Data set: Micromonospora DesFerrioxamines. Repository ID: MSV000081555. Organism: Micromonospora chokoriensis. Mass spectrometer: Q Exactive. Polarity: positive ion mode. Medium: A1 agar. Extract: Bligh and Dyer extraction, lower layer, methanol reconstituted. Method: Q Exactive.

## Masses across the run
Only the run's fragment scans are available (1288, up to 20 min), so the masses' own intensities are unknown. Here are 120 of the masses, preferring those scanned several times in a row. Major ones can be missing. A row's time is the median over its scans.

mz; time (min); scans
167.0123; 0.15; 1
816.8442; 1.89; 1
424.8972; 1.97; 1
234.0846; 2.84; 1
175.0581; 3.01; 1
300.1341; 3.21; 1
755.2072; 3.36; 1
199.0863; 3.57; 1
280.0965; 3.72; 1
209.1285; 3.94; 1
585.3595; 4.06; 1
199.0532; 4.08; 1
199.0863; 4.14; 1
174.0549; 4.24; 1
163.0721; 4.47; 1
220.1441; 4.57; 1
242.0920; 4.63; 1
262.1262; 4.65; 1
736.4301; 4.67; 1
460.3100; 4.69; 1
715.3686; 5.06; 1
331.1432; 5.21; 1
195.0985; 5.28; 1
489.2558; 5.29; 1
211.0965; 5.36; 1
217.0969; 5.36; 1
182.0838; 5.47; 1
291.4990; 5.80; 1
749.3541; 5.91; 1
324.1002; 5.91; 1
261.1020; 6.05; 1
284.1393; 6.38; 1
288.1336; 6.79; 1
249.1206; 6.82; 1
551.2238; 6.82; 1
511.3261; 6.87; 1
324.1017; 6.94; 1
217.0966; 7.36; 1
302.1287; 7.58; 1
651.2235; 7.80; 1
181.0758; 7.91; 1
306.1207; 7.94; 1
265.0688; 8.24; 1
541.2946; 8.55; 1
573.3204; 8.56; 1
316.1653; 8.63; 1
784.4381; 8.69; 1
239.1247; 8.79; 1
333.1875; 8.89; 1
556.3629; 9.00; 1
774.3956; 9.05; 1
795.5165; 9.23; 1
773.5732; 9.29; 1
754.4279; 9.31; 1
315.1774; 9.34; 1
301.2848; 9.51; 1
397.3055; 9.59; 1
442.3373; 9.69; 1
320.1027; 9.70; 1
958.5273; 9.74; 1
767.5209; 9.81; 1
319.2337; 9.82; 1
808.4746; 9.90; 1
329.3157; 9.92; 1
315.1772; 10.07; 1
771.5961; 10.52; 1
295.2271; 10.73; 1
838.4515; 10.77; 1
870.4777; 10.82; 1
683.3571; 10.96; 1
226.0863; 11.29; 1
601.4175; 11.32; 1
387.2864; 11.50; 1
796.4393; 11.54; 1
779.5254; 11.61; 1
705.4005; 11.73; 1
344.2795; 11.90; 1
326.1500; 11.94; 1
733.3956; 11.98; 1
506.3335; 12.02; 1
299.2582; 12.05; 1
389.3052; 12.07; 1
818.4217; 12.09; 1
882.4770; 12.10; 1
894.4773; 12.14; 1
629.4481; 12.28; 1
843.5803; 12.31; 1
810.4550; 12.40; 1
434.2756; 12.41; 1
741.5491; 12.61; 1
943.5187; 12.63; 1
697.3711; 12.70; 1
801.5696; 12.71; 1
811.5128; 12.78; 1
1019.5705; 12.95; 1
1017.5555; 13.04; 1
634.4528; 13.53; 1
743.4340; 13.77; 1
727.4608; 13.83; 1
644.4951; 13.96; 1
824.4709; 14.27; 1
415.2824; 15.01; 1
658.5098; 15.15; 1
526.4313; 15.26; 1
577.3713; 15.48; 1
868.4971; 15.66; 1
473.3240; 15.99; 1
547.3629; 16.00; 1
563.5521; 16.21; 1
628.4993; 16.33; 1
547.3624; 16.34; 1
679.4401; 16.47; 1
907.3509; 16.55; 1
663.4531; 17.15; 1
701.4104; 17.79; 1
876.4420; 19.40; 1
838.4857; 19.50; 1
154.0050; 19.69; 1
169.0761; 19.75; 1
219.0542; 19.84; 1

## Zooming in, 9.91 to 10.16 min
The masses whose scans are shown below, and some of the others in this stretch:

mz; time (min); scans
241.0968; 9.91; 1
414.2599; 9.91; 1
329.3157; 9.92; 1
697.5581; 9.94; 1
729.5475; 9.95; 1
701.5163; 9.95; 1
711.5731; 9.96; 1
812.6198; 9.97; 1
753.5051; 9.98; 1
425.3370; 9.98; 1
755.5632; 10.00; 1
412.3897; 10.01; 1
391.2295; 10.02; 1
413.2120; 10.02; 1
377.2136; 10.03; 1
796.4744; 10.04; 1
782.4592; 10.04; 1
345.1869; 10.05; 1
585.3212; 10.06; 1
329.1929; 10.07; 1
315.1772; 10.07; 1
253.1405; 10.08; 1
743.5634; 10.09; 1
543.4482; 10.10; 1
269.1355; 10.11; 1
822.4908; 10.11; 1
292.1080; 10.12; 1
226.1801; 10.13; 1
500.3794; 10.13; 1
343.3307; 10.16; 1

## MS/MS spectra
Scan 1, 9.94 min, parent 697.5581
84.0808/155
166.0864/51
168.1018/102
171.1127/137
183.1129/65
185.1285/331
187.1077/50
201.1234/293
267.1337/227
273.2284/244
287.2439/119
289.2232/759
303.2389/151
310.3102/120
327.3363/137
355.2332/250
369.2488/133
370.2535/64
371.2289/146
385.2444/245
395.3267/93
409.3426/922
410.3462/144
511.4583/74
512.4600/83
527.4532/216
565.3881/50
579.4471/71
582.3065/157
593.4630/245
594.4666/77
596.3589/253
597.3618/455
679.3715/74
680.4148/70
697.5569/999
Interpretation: By mass alone: 84.0808 C5H10N+. No confident formula. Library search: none.

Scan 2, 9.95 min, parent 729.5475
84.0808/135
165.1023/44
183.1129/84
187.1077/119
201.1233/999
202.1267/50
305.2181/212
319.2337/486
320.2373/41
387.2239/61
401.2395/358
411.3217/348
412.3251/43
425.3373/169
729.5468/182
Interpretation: Level 3: C37H72N6O8 | [M+H]+ | CCCCCCCCCCCCCC(=O)N(O)CCCCCNC(=O)CCC(=O)N(O)CCCCCNC(=O)CCC(=O)N(O)CCCCCN or isomer Chain, branch and double-bond positions are not determined.
Peaks: 729.5468 precursor; 411.3217 C23H43N2O4+; 401.2395 C18H33N4O6+; 201.1233 C9H17N2O3+; 183.1129 C9H15N2O2+; 165.1023 C9H13N2O+

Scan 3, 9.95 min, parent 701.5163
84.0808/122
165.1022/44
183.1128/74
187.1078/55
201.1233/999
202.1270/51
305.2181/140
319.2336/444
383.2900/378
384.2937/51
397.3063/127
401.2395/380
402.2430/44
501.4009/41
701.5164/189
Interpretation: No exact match. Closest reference: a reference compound, CCCCCCCCCCCCCC(=O)N(O)CCCCCNC(=O)CCC(=O)N(O)CCCCCNC(=O)CCC(=O)N(O)CCCCCN ([M+H]+ 729.5484), shifted by -28.0313 (-C2H4). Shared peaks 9, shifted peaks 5. Likely C35H68N6O8, observed as [M+H]+. Most simply C2H4 fewer (chain two carbons shorter), position undetermined. The link is tentative.
Peaks: 701.5164 precursor; 401.2395 C18H33N4O6+; 201.1233 C9H17N2O3+; 183.1128 C9H15N2O2+; 165.1022 C9H13N2O+

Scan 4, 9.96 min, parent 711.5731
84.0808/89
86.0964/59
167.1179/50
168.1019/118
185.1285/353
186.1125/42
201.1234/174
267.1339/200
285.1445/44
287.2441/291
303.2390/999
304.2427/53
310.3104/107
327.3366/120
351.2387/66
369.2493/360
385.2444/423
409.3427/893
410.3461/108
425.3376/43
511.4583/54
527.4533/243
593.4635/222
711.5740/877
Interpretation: By mass alone: 86.0964 C5H12N+, 84.0808 C5H10N+. No confident formula. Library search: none.

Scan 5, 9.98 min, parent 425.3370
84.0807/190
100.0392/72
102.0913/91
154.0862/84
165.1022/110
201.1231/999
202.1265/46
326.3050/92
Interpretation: Tentative composition C24H45N2O4+. (p = 0.51).
Peaks: 326.3050 C20H40NO2+; 201.1231 C9H17N2O3+; 165.1022 C9H13N2O+; 154.0862 C8H12NO2+; 102.0913 C5H12NO+; 100.0392 C4H6NO2+; 84.0807 C5H10N+

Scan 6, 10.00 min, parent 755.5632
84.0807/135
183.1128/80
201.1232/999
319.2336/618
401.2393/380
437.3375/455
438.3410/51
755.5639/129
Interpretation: Level 3: related to the [M+H]+ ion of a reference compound, CCCCCCCCCCCCCC(=O)N(O)CCCCCNC(=O)CCC(=O)N(O)CCCCCNC(=O)CCC(=O)N(O)CCCCCN, with +C2H2 (+26.0157 Da). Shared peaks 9, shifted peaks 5. Likely C39H74N6O8, observed as [M+H]+. Probably C2H2 more (two carbons and a double bond); the site is not known. The link is tentative.
Peaks: 755.5639 precursor; 437.3375 C25H45N2O4+; 401.2393 C18H33N4O6+; 201.1232 C9H17N2O3+; 183.1128 C9H15N2O2+

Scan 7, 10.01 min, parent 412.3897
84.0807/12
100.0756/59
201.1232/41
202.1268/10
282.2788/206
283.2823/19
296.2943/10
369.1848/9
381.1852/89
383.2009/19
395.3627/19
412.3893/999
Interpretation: Ion formula C24H50N3O2+; adduct and structure open. (p = 0.93).
Peaks: 412.3893 precursor; 395.3627 C24H47N2O2+; 296.2943 C19H38NO+; 282.2788 C18H36NO+; 100.0756 C5H10NO+; 84.0807 C5H10N+

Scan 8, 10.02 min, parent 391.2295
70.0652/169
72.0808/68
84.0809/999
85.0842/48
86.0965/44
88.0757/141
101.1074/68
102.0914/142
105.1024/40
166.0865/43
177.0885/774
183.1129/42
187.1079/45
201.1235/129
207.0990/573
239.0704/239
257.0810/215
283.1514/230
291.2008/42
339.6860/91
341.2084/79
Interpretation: Likely Hexa(methoxymethyl)melamine, COCN(COC)c1nc(N(COC)COC)nc(N(COC)COC)n1 (C15H30N6O6, [M+H]+). (p = 0.86). Class: Organonitrogen compounds. A better scan would help confirm this.
Structure candidates for C15H30N6O6 [M+H]+, most likely first: 0.86 Hexa(methoxymethyl)melamine, COCN(COC)c1nc(N(COC)COC)nc(N(COC)COC)n1; 0.14 something else
Peaks: 283.1514 C13H21N3O4+•; 207.0990 C8H11N6O+; 201.1235 C9H17N2O3+; 187.1079 C8H15N2O3+; 183.1129 C9H15N2O2+; 177.0885 C7H9N6+; 166.0865 C9H12NO2+; 105.1024 C4H13N2O+; 102.0914 C5H12NO+; 101.1074 C5H13N2+; 88.0757 C4H10NO+; 86.0965 C5H12N+; 84.0809 C5H10N+; 72.0808 C4H10N+; 70.0652 C4H8N+

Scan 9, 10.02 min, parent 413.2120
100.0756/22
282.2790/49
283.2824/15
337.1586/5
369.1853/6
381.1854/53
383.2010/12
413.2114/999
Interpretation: Elutes with scan 8, and the two masses fit one molecule, C15H30N6O6, as [M+H]+ there and [M+Na]+ here. Tentatively Hexa(methoxymethyl)melamine, COCN(COC)c1nc(N(COC)COC)nc(N(COC)COC)n1 (C15H30N6O6, [M+Na]+). (p = 0.53).
Structure candidates for C15H30N6O6 [M+Na]+, most likely first: 0.53 Hexa(methoxymethyl)melamine, COCN(COC)c1nc(N(COC)COC)nc(N(COC)COC)n1; 0.07 COCN(CCO)c1nc(N(COC)COC)nc(N(COC)COC)n1; 0.03 COCN(CCO)c1nc(N(CCO)CCO)nc(N(COC)COC)n1; 0.37 something else
Peaks: 413.2114 precursor; 383.2010 C14H28N6NaO5+; 381.1854 C14H26N6NaO5+; 369.1853 C13H26N6NaO5+; 337.1586 C12H22N6NaO4+; 100.0756 C5H10NO+

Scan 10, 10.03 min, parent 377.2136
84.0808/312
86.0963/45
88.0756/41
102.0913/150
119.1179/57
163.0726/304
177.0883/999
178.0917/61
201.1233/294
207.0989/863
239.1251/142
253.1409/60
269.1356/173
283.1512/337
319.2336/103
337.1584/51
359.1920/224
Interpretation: Level 3: C14H28N6O6 | [M+H]+ | COCN(CO)c1nc(N(COC)COC)nc(N(COC)COC)n1 or isomer.
Peaks: 283.1512 C11H19N6O3+; 269.1356 C12H19N3O4+•; 207.0989 C8H11N6O+; 177.0883 C7H9N6+; 163.0726 C6H7N6+

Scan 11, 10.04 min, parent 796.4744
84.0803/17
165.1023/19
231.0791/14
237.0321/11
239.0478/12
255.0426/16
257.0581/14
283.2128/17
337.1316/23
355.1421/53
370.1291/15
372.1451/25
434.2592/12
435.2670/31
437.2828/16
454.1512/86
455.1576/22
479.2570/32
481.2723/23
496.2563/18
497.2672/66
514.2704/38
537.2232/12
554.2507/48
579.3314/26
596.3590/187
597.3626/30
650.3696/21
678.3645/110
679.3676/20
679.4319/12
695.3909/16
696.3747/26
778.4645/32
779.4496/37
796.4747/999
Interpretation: Losses from the precursor: NH3 to 779.4496, H2O to 778.4645. By mass alone: 165.1023 C9H13N2O+, 84.0803 C5H10N+. No confident formula. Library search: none.

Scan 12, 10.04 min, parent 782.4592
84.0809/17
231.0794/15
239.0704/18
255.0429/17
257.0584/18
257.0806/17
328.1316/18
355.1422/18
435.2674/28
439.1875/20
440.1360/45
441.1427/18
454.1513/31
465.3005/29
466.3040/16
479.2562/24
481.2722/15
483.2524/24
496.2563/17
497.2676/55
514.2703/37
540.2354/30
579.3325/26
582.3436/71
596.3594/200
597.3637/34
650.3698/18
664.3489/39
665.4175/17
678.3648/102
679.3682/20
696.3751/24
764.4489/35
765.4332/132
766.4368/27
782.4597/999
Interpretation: Losses from the precursor: NH3 to 765.4332, H2O to 764.4489. By mass alone: 84.0809 C5H10N+. No confident formula. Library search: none.

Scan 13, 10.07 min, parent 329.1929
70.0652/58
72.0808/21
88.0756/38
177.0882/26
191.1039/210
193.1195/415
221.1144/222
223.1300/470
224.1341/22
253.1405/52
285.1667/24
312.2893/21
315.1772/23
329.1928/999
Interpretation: By mass alone: 88.0756 C4H10NO+, 70.0652 C4H8N+. No confident formula. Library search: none.

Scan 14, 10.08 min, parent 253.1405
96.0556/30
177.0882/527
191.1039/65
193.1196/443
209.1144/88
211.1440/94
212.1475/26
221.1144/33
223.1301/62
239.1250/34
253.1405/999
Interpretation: Losses from the precursor: CH2O to 223.1301, C2H4O2 to 193.1196. By mass alone: 96.0556 C4H6N3+. Formula candidates: C10H17N6O2+, score 0.27. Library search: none.

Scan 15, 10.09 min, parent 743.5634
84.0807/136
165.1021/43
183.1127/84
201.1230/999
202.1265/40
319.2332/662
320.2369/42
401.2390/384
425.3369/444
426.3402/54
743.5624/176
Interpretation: Level 3: related to the [M+H]+ ion of a known compound, CCCCCCCCCCCCCC(=O)N(O)CCCCCNC(=O)CCC(=O)N(O)CCCCCNC(=O)CCC(=O)N(O)CCCCCN, with +CH2 (+14.0157 Da). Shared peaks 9, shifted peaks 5. Ion C38H75N6O8+, neutral C38H74N6O8. Probably one more CH2 (methylated form or homolog); the site is not known. Treat the relationship as a lead only.
Peaks: 743.5624 precursor; 425.3369 C24H45N2O4+; 401.2390 C18H33N4O6+; 201.1230 C9H17N2O3+; 183.1127 C9H15N2O2+; 165.1021 C9H13N2O+

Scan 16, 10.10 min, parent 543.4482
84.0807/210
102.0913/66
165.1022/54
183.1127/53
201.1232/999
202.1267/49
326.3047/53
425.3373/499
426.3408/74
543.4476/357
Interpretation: C29H59N4O5+; most likely C29H58N4O5 as [M+H]+. No structure assigned. (p = 0.98). Class: Fatty Acyls.
Structure candidates for C29H58N4O5 [M+H]+, most likely first: 0.16 CC(C)CCCCCCCCCCCC(=O)N(O)CCCCCNC(=O)CCC(=O)N(O)CCCCCN (in silico); 0.03 CCCCCCCCCCCCCCC(=O)N(O)CCCCCNC(=O)CCC(=O)N(O)CCCCCN (in silico); 0.81 something else
Peaks: 543.4476 precursor; 425.3373 C24H45N2O4+; 326.3047 C20H40NO2+; 201.1232 C9H17N2O3+; 183.1127 C9H15N2O2+; 165.1022 C9H13N2O+; 102.0913 C5H12NO+; 84.0807 C5H10N+

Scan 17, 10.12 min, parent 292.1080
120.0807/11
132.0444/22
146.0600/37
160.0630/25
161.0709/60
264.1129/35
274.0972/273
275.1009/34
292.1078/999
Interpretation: C17H14N3O2+; most likely C17H13N3O2 as [M+H]+. No structure assigned. (p = 0.96).
Structure candidates for C17H13N3O2 [M+H]+, most likely first: 0.16 O=C1Nc2ccccc2C1Cc1nc2ccccc2c(=O)[nH]1 (in silico); 0.05 O=c1c2ccccc2nc2n1C1Nc3ccccc3C1(O)C2; 0.79 something else
Peaks: 292.1078 precursor; 274.0972 C17H12N3O+; 264.1129 C16H14N3O+; 161.0709 C9H9N2O+; 146.0600 C9H8NO+; 132.0444 C8H6NO+

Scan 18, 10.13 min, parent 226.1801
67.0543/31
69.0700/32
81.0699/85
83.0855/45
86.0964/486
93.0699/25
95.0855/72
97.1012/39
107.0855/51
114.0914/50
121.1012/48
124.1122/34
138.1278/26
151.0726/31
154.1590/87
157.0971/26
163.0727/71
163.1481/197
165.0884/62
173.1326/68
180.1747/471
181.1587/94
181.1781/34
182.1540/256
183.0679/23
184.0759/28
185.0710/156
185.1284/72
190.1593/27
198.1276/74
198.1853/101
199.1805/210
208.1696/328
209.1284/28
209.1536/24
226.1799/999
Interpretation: C13H24NO2+; most likely C13H23NO2 as [M+H]+. No structure assigned. (p = 0.84).
Peaks: 226.1799 precursor; 209.1536 C13H21O2+; 208.1696 C13H22NO+; 198.1853 C12H24NO+; 190.1593 C13H20N+; 182.1540 C11H20NO+; 181.1587 C12H21O+; 180.1747 C12H22N+; 173.1326 C13H17+; 163.1481 C12H19+; 154.1590 C10H20N+; 138.1278 C9H16N+; 124.1122 C8H14N+; 121.1012 C9H13+; 114.0914 C6H12NO+; 107.0855 C8H11+; 97.1012 C7H13+; 95.0855 C7H11+; 93.0699 C7H9+; 86.0964 C5H12N+; 83.0855 C6H11+; 81.0699 C6H9+; 69.0700 C5H9+; 67.0543 C5H7+

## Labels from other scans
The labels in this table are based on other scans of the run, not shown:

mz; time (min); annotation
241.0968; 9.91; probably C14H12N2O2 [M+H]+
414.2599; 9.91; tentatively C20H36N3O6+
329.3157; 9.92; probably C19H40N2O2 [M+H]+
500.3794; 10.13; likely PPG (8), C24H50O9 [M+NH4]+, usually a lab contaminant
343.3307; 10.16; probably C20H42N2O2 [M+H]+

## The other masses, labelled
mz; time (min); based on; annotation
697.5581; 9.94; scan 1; unlabelled
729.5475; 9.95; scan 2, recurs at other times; tentatively CCCCCCCCCCCCCC(=O)N(O)CCCCCNC(=O)CCC(=O)N(O)CCCCCNC(=O)CCC(=O)N(O)CCCCCN or an isomer, C37H72N6O8 [M+H]+ (perhaps background, or a peak's tail)
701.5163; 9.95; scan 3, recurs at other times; probably C35H68N6O8 [M+H]+ (perhaps background, or a peak's tail)
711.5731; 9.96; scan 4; unlabelled
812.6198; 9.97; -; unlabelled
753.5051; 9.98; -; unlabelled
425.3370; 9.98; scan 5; tentatively C24H45N2O4+
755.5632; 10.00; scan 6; probably C39H74N6O8 [M+H]+
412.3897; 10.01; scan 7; C24H50N3O2+
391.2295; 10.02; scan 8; likely Hexa(methoxymethyl)melamine, C15H30N6O6 [M+H]+, usually a lab contaminant
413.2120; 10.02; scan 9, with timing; probably [M+Na]+ of the molecule that gives 391.2295 (likely Hexa(methoxymethyl)melamine), usually a lab contaminant
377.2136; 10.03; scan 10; tentatively COCN(CO)c1nc(N(COC)COC)nc(N(COC)COC)n1 or an isomer, C14H28N6O6 [M+H]+, usually a lab contaminant
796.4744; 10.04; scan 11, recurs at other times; unlabelled (perhaps background, or a peak's tail)
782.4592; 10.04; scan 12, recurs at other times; unlabelled (perhaps background, or a peak's tail)
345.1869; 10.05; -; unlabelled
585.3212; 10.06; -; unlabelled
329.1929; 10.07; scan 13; unlabelled
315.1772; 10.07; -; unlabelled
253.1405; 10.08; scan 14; unlabelled
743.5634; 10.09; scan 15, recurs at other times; probably C38H74N6O8 [M+H]+ (perhaps background, or a peak's tail)
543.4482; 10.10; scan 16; probably C29H58N4O5 [M+H]+
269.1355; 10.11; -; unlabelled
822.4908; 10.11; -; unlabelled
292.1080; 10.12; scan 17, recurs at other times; probably C17H13N3O2 [M+H]+ (perhaps background, or a peak's tail)
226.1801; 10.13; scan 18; probably C13H23NO2 [M+H]+

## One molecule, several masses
- At 10.02 min, 2 masses probably come from one molecule, likely Hexa(methoxymethyl)melamine (C15H30N6O6), usually a lab contaminant: 391.2295 [M+H]+ and 413.2120 [M+Na]+.